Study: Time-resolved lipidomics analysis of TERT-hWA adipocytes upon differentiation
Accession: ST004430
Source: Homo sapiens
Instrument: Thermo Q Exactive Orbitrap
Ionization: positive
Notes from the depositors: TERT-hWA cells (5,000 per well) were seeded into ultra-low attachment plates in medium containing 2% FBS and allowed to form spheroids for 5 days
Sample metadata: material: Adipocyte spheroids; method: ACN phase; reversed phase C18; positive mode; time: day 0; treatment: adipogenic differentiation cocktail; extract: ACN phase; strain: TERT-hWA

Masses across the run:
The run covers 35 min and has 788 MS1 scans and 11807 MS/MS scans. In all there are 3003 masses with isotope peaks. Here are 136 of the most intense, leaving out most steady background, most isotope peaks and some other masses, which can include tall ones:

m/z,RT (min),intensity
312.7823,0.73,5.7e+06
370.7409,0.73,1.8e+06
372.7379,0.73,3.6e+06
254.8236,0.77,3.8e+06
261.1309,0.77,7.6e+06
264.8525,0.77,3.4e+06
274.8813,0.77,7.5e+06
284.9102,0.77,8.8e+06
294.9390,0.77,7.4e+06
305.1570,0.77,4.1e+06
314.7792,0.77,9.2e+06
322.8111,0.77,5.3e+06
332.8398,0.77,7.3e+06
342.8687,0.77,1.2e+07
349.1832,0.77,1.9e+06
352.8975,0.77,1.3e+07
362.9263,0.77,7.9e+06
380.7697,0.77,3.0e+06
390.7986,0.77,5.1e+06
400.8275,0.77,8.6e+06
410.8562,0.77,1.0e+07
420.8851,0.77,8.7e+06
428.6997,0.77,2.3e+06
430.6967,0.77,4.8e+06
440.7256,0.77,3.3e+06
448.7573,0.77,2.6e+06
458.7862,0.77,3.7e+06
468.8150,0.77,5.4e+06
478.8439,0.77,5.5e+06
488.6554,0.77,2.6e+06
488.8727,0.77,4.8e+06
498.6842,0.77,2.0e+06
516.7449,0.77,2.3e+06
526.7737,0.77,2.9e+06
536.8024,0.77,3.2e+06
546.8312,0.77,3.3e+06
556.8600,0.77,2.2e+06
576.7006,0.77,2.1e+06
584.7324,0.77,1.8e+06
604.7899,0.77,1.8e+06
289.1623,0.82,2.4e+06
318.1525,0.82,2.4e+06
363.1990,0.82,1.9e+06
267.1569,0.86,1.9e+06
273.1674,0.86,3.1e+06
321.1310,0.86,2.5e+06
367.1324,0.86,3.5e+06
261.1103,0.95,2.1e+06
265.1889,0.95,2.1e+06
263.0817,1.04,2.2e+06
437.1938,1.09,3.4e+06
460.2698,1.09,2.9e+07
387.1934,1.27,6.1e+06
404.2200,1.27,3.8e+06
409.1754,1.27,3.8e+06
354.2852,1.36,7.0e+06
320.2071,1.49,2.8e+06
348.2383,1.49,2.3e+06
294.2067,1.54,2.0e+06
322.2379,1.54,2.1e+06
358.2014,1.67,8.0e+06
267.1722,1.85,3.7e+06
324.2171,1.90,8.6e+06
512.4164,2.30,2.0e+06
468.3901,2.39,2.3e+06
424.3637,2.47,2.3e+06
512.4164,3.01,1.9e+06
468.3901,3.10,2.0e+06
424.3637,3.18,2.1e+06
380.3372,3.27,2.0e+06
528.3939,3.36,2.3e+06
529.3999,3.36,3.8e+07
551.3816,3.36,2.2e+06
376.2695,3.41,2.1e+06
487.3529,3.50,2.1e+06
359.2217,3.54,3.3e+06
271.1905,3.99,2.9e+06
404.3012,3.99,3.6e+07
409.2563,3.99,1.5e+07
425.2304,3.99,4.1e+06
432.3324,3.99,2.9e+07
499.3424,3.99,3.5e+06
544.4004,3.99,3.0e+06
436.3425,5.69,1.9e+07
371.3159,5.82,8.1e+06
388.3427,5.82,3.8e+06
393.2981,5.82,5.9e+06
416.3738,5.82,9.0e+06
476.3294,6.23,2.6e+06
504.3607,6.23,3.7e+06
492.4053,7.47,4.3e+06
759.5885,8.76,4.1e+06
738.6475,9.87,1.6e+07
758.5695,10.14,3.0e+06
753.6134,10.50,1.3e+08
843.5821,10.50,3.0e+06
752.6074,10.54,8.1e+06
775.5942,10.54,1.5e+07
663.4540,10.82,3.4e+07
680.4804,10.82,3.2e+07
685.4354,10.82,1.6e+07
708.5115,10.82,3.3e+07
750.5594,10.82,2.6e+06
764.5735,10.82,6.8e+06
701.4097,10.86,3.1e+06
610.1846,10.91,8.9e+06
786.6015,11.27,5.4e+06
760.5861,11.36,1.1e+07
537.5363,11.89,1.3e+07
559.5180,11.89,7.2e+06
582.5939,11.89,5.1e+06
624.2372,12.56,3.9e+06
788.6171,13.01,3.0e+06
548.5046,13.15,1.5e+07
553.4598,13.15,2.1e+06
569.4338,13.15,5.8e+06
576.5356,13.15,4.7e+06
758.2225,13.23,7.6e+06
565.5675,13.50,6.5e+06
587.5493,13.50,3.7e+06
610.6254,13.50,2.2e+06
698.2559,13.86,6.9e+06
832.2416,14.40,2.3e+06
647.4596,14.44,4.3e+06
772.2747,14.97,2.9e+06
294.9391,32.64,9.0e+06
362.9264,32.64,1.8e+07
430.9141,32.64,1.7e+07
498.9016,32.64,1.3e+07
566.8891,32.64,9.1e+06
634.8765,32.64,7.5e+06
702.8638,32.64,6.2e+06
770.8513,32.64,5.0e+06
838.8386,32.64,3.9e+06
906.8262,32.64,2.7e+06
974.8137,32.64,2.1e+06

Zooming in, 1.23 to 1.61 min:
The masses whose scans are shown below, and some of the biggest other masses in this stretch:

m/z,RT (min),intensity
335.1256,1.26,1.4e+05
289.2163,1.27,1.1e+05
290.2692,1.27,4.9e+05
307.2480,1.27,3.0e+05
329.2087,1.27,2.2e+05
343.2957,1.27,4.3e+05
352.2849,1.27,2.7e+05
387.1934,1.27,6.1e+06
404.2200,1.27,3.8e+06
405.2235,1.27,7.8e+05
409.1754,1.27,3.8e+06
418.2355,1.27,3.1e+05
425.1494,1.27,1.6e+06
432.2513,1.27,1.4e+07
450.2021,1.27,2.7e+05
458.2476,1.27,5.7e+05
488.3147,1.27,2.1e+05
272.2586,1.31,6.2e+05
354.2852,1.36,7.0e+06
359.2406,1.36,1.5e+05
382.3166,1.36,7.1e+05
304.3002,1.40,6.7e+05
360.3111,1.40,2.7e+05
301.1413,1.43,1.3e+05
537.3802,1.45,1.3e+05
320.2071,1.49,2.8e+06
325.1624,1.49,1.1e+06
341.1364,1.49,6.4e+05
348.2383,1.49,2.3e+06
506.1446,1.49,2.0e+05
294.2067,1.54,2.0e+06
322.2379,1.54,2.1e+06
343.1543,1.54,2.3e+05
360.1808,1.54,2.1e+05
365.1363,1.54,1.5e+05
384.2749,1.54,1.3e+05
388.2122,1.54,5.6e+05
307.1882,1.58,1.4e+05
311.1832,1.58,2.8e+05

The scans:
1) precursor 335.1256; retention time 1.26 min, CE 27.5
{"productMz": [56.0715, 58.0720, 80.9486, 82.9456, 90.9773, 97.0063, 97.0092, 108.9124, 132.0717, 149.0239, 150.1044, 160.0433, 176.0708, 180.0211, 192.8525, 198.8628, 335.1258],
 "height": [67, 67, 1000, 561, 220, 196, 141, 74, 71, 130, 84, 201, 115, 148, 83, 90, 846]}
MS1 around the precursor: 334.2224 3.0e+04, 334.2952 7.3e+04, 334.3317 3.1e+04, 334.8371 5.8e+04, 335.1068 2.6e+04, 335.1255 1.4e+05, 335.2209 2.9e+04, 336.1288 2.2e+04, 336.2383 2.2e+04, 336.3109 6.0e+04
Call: Ion formula C19H20NaO4+; adduct and structure open. Another ion of the same compound would help confirm this. Some main peaks are unassigned, so the spectrum may be mixed. The spectrum may be mixed.

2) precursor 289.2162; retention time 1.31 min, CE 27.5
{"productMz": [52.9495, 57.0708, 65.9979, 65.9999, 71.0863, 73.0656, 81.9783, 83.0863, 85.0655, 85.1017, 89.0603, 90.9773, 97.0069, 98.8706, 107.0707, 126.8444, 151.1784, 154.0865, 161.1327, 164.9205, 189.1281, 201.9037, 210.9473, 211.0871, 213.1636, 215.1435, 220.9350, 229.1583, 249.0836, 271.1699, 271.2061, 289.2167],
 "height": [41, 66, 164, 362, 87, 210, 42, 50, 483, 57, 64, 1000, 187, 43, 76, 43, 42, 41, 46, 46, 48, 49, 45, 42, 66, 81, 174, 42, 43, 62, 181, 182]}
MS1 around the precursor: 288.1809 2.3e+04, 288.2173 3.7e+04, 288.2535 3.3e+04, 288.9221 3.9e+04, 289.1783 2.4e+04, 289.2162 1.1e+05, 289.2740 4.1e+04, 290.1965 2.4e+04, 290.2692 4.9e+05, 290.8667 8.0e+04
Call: By mass alone: 89.0603 C4H9O2+, 85.1017 C6H13+, 85.0655 C5H9O+. The spectrum may be mixed.

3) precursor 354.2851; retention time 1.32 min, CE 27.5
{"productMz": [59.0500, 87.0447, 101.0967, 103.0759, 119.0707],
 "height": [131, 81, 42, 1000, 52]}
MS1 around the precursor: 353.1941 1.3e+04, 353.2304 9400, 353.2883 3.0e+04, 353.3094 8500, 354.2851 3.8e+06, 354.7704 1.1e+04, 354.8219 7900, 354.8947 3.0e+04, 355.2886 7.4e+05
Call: Likely formula C17H36O6 ([M+NH4]+, ion C17H40NO6+).
Annotated peaks: 59.0500 = C3H7O+; 87.0447 = C4H7O2+; 101.0967 = C6H13O+; 103.0759 = C5H11O2+; 119.0707 = C5H11O3+
Structure candidates for C17H36O6 [M+NH4]+, most likely first: CCCCOCCOCCOCOCCOCCOCCCC 0.33; not listed 0.67

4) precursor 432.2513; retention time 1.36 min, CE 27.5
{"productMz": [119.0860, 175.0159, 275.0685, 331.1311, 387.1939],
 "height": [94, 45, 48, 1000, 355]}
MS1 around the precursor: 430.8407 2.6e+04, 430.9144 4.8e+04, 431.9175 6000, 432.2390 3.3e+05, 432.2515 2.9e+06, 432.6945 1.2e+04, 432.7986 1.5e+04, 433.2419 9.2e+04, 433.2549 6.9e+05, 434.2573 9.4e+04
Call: Precursor loses C2H7N to 387.1939. Candidate ion formulas, none certain: C21H39NO6P+, score 0.82. If right, neutral C21H38NO6P, [M+H]+. If C21H39NO6P+: fragments: 387.1939 C19H32O6P+, 331.1311 C15H24O6P+, 275.0685 C11H16O6P+, 175.0159 C6H8O4P+, 119.0860 C9H11+.

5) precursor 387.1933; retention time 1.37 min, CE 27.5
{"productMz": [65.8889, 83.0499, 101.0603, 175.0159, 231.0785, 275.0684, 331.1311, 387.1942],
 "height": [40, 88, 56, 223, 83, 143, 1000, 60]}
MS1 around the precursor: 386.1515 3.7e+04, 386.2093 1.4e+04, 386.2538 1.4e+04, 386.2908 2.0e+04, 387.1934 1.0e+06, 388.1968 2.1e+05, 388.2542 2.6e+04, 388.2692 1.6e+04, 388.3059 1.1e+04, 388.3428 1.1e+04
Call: Tentative composition C21H27N2O5+. This scan alone may not settle the call.

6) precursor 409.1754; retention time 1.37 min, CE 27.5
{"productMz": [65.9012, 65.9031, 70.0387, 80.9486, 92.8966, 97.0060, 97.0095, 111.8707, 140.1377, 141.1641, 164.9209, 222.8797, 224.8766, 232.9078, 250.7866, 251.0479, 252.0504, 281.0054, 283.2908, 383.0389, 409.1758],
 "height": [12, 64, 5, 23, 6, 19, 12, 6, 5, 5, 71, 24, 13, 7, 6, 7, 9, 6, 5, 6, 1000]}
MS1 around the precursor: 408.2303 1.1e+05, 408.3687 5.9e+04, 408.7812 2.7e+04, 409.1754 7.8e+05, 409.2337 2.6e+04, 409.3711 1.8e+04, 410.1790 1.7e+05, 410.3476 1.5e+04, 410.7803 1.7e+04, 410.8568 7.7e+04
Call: Elutes with scan 5, and the two masses fit one molecule, C21H26N2O5, as [M+H]+ there and [M+Na]+ here. That would make the ion C21H26N2NaO5+.

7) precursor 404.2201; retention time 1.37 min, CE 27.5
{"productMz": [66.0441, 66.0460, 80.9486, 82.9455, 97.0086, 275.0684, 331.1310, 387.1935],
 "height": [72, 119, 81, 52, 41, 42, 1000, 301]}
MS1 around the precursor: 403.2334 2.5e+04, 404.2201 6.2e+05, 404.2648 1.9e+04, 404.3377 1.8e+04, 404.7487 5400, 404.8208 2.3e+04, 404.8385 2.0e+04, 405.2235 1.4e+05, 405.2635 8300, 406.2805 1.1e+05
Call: Elutes with scan 5, and together they fit one molecule, C21H26N2O5, as [M+H]+ there and [M+NH4]+ here. Going by this scan only: Reads as metal adduct ion.

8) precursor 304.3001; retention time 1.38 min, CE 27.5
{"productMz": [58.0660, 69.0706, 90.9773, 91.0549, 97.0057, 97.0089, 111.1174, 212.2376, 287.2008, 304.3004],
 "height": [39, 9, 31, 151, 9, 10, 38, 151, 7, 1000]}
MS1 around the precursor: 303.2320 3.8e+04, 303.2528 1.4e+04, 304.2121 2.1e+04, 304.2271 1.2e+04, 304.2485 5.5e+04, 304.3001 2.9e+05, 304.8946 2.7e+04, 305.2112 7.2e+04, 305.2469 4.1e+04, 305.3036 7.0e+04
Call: Benzododecinium, CCCCCCCCCCCC[N+](C)(C)Cc1ccccc1 or a close isomer (C21H38N, [M]+). Class: Benzene and substituted derivatives.
Annotated peaks: 58.0660 = C3H8N+; 69.0706 = C5H9+; 91.0549 = C7H7+; 111.1174 = C8H15+; 212.2376 = C14H30N+ (loss of C7H8); 304.3004 = C21H38N+ (precursor)

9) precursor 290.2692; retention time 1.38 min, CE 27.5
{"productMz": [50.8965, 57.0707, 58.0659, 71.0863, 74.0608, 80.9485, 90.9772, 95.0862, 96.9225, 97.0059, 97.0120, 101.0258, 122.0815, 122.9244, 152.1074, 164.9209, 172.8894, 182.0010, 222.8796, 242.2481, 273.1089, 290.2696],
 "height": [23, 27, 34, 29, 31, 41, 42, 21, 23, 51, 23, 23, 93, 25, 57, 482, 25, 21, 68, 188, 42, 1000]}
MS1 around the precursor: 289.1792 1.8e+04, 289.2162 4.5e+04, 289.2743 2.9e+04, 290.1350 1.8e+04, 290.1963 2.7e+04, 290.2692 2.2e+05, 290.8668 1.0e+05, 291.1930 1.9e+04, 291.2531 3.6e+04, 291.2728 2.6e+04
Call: Likely formula C16H36NO3 ([M]+, ion C16H36NO3+).

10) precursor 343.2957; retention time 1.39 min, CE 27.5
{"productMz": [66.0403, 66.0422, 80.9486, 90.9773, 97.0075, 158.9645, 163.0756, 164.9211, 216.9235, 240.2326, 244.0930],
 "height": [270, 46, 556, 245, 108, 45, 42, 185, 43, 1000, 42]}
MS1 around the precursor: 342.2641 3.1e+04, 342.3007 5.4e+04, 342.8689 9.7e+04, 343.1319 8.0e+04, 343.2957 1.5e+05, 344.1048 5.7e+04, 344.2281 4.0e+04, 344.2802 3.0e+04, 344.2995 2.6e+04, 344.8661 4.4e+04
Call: Tentative composition C19H39N2O3+. The spectrum may be mixed.

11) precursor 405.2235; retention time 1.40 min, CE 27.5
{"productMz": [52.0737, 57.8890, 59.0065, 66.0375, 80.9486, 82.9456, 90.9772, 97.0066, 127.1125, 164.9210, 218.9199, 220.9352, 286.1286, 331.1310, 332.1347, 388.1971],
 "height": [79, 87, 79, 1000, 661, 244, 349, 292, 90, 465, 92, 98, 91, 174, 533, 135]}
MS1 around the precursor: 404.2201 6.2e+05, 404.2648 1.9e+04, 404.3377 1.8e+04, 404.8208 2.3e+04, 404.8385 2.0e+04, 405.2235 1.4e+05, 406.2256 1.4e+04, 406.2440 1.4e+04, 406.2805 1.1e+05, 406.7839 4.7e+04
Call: Precursor loses NH3 to 388.1971. By mass alone: 127.1125 C8H15O+.

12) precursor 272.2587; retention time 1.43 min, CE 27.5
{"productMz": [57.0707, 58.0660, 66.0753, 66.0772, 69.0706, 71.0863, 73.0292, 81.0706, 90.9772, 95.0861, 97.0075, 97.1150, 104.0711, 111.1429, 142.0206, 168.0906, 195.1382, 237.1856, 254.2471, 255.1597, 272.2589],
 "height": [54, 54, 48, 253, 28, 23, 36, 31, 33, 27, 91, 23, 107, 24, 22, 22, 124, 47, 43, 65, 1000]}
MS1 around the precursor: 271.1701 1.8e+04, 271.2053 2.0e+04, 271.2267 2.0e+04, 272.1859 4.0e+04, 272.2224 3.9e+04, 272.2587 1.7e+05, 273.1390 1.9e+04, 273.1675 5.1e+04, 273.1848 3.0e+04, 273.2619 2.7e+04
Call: Tentative composition C16H34NO2+.

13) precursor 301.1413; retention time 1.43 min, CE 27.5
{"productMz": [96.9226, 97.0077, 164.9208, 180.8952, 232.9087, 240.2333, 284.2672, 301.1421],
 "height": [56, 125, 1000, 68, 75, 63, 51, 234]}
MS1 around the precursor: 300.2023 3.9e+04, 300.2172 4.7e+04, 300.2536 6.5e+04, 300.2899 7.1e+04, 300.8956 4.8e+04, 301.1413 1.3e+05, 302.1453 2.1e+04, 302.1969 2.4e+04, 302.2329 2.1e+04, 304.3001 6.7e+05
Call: Ion formula C16H22NaO4+; adduct and structure open. Another ion of the same compound would help confirm this. Some main peaks are unassigned, so the spectrum may be mixed.

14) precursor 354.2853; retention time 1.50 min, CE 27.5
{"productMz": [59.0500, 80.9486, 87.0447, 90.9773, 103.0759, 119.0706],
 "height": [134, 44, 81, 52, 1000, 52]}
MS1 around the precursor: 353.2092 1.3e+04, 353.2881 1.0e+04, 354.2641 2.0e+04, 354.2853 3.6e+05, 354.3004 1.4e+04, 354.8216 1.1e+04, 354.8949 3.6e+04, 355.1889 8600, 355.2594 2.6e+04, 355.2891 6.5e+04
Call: Tentatively CCCCOCCOCCOCOCCOCCOCCCC (C17H36O6, [M+NH4]+).
Annotated peaks: 59.0500 = C3H7O+; 87.0447 = C4H7O2+; 103.0759 = C5H11O2+; 119.0706 = C5H11O3+
Structure candidates for C17H36O6 [M+NH4]+, most likely first: CCCCOCCOCCOCOCCOCCOCCCC 0.60; not listed 0.40

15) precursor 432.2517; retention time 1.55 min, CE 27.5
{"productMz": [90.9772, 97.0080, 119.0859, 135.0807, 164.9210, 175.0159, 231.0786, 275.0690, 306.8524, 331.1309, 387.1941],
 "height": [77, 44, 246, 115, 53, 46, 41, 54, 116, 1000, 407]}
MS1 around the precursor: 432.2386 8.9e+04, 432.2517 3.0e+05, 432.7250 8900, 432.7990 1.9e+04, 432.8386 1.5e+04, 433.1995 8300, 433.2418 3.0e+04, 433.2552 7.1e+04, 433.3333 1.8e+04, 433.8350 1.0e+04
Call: Precursor loses C2H7N to 387.1941. Candidate ion formulas, none certain: C21H39NO6P+, score 0.68. If right, neutral C21H38NO6P, [M+H]+. If C21H39NO6P+: peaks explained: 387.1941 C19H32O6P+, 331.1309 C15H24O6P+, 275.0690 C11H16O6P+, 231.0786 C10H16O4P+, 175.0159 C6H8O4P+, 135.0807 C9H11O+, 119.0859 C9H11+.

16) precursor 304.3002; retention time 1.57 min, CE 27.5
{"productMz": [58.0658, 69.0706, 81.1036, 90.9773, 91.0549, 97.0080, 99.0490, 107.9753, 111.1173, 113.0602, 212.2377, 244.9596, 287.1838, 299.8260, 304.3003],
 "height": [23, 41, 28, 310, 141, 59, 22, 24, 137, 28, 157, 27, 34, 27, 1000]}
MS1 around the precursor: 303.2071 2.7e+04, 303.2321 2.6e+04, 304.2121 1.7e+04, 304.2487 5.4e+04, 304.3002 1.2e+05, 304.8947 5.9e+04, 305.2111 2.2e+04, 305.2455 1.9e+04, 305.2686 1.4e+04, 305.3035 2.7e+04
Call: Ion formula C21H38N+; adduct and structure open. Class: Benzene and substituted derivatives.
Annotated peaks: 58.0658 = C3H8N+; 69.0706 = C5H9+; 91.0549 = C7H7+; 111.1173 = C8H15+; 212.2377 = C14H30N+ (loss of C7H8); 304.3003 = C21H38N+ (precursor)

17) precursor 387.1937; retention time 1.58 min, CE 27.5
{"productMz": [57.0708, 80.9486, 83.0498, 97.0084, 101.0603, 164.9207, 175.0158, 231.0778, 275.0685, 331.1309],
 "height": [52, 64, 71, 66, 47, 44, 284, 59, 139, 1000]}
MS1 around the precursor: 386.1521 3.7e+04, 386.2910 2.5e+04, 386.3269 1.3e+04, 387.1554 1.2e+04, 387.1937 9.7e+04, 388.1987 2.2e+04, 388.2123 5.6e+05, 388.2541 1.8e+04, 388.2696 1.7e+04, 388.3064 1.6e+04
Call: Precursor loses C4H8 to 331.1309. By mass alone: 83.0498 C5H7O+.

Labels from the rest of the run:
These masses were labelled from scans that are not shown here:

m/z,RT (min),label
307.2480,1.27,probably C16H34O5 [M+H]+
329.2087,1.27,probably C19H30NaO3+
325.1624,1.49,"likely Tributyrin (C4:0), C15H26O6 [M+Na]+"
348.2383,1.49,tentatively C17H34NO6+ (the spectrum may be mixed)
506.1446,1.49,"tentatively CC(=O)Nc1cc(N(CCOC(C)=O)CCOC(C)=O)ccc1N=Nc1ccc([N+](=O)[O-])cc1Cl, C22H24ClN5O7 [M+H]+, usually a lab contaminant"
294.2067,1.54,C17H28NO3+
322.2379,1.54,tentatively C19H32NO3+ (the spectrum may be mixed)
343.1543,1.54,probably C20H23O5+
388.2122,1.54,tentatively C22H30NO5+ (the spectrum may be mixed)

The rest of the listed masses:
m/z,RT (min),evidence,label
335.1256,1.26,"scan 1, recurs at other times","probably C19H20NaO4+ (the spectrum may be mixed) (perhaps background, or a peak's tail)"
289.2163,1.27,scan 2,not assigned
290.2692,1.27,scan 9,probably C16H36NO3 [M]+
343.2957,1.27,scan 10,tentatively C19H39N2O3+ (the spectrum may be mixed)
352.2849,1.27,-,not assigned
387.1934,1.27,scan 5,"tentatively C21H27N2O5+, which with 409.1754, 404.2200 and 425.1494 fits [M+H]+ of C21H26N2O5"
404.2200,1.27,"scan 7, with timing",probably [M+NH4]+ of the molecule that gives 387.1934 (tentatively C21H26N2O5)
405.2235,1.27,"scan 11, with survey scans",probably an isotope peak of 404.2200
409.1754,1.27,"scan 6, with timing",probably [M+Na]+ of the molecule that gives 387.1934 (tentatively C21H26N2O5)
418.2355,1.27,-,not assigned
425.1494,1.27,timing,probably [M+K]+ of the molecule that gives 387.1934 (tentatively C21H26N2O5)
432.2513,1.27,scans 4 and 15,not assigned
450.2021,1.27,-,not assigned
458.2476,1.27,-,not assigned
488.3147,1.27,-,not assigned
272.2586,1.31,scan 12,tentatively C16H34NO2+
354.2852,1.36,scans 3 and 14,"tentatively CCCCOCCOCCOCOCCOCCOCCCC, C17H36O6 [M+NH4]+, usually a lab contaminant"
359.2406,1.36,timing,"probably [M+Na]+ of the molecule that gives 354.2852 (tentatively CCCCOCCOCCOCOCCOCCOCCCC), usually a lab contaminant"
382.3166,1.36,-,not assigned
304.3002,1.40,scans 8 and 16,"Benzododecinium or an isomer, C21H38N [M]+, usually a lab contaminant"
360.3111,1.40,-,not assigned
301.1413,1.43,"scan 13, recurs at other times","probably C16H22NaO4+ (the spectrum may be mixed) (perhaps background, or a peak's tail)"
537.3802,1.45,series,"probably an ethoxylated polymer, one of a series 44.026 Da apart in neutral mass"
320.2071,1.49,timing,probably [M+NH4]+ of the molecule that gives 325.1624 (likely Tributyrin (C4:0))
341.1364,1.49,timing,probably [M+K]+ of the molecule that gives 325.1624 (likely Tributyrin (C4:0))
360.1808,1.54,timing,probably [M+NH4]+ of the molecule that gives 343.1543 (C20H22O5)
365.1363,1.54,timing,probably [M+Na]+ of the molecule that gives 343.1543 (C20H22O5)
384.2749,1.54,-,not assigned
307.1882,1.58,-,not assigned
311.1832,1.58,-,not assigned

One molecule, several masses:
- At 1.27 min, 4 masses probably come from one molecule, C21H26N2O5: 387.1934 [M+H]+, 409.1754 [M+Na]+, 404.2200 [M+NH4]+ and 425.1494 [M+K]+.
- At 1.36 min, 2 masses probably come from one molecule, tentatively CCCCOCCOCCOCOCCOCCOCCCC (C17H36O6), usually a lab contaminant: 354.2852 [M+NH4]+ and 359.2406 [M+Na]+.
- At 1.49 min, 3 masses probably come from one molecule, likely Tributyrin (C4:0) (C15H26O6): 325.1624 [M+Na]+, 320.2071 [M+NH4]+ and 341.1364 [M+K]+.
- At 1.54 min, 3 masses probably come from one molecule, C20H22O5: 343.1543 [M+H]+, 365.1363 [M+Na]+ and 360.1808 [M+NH4]+.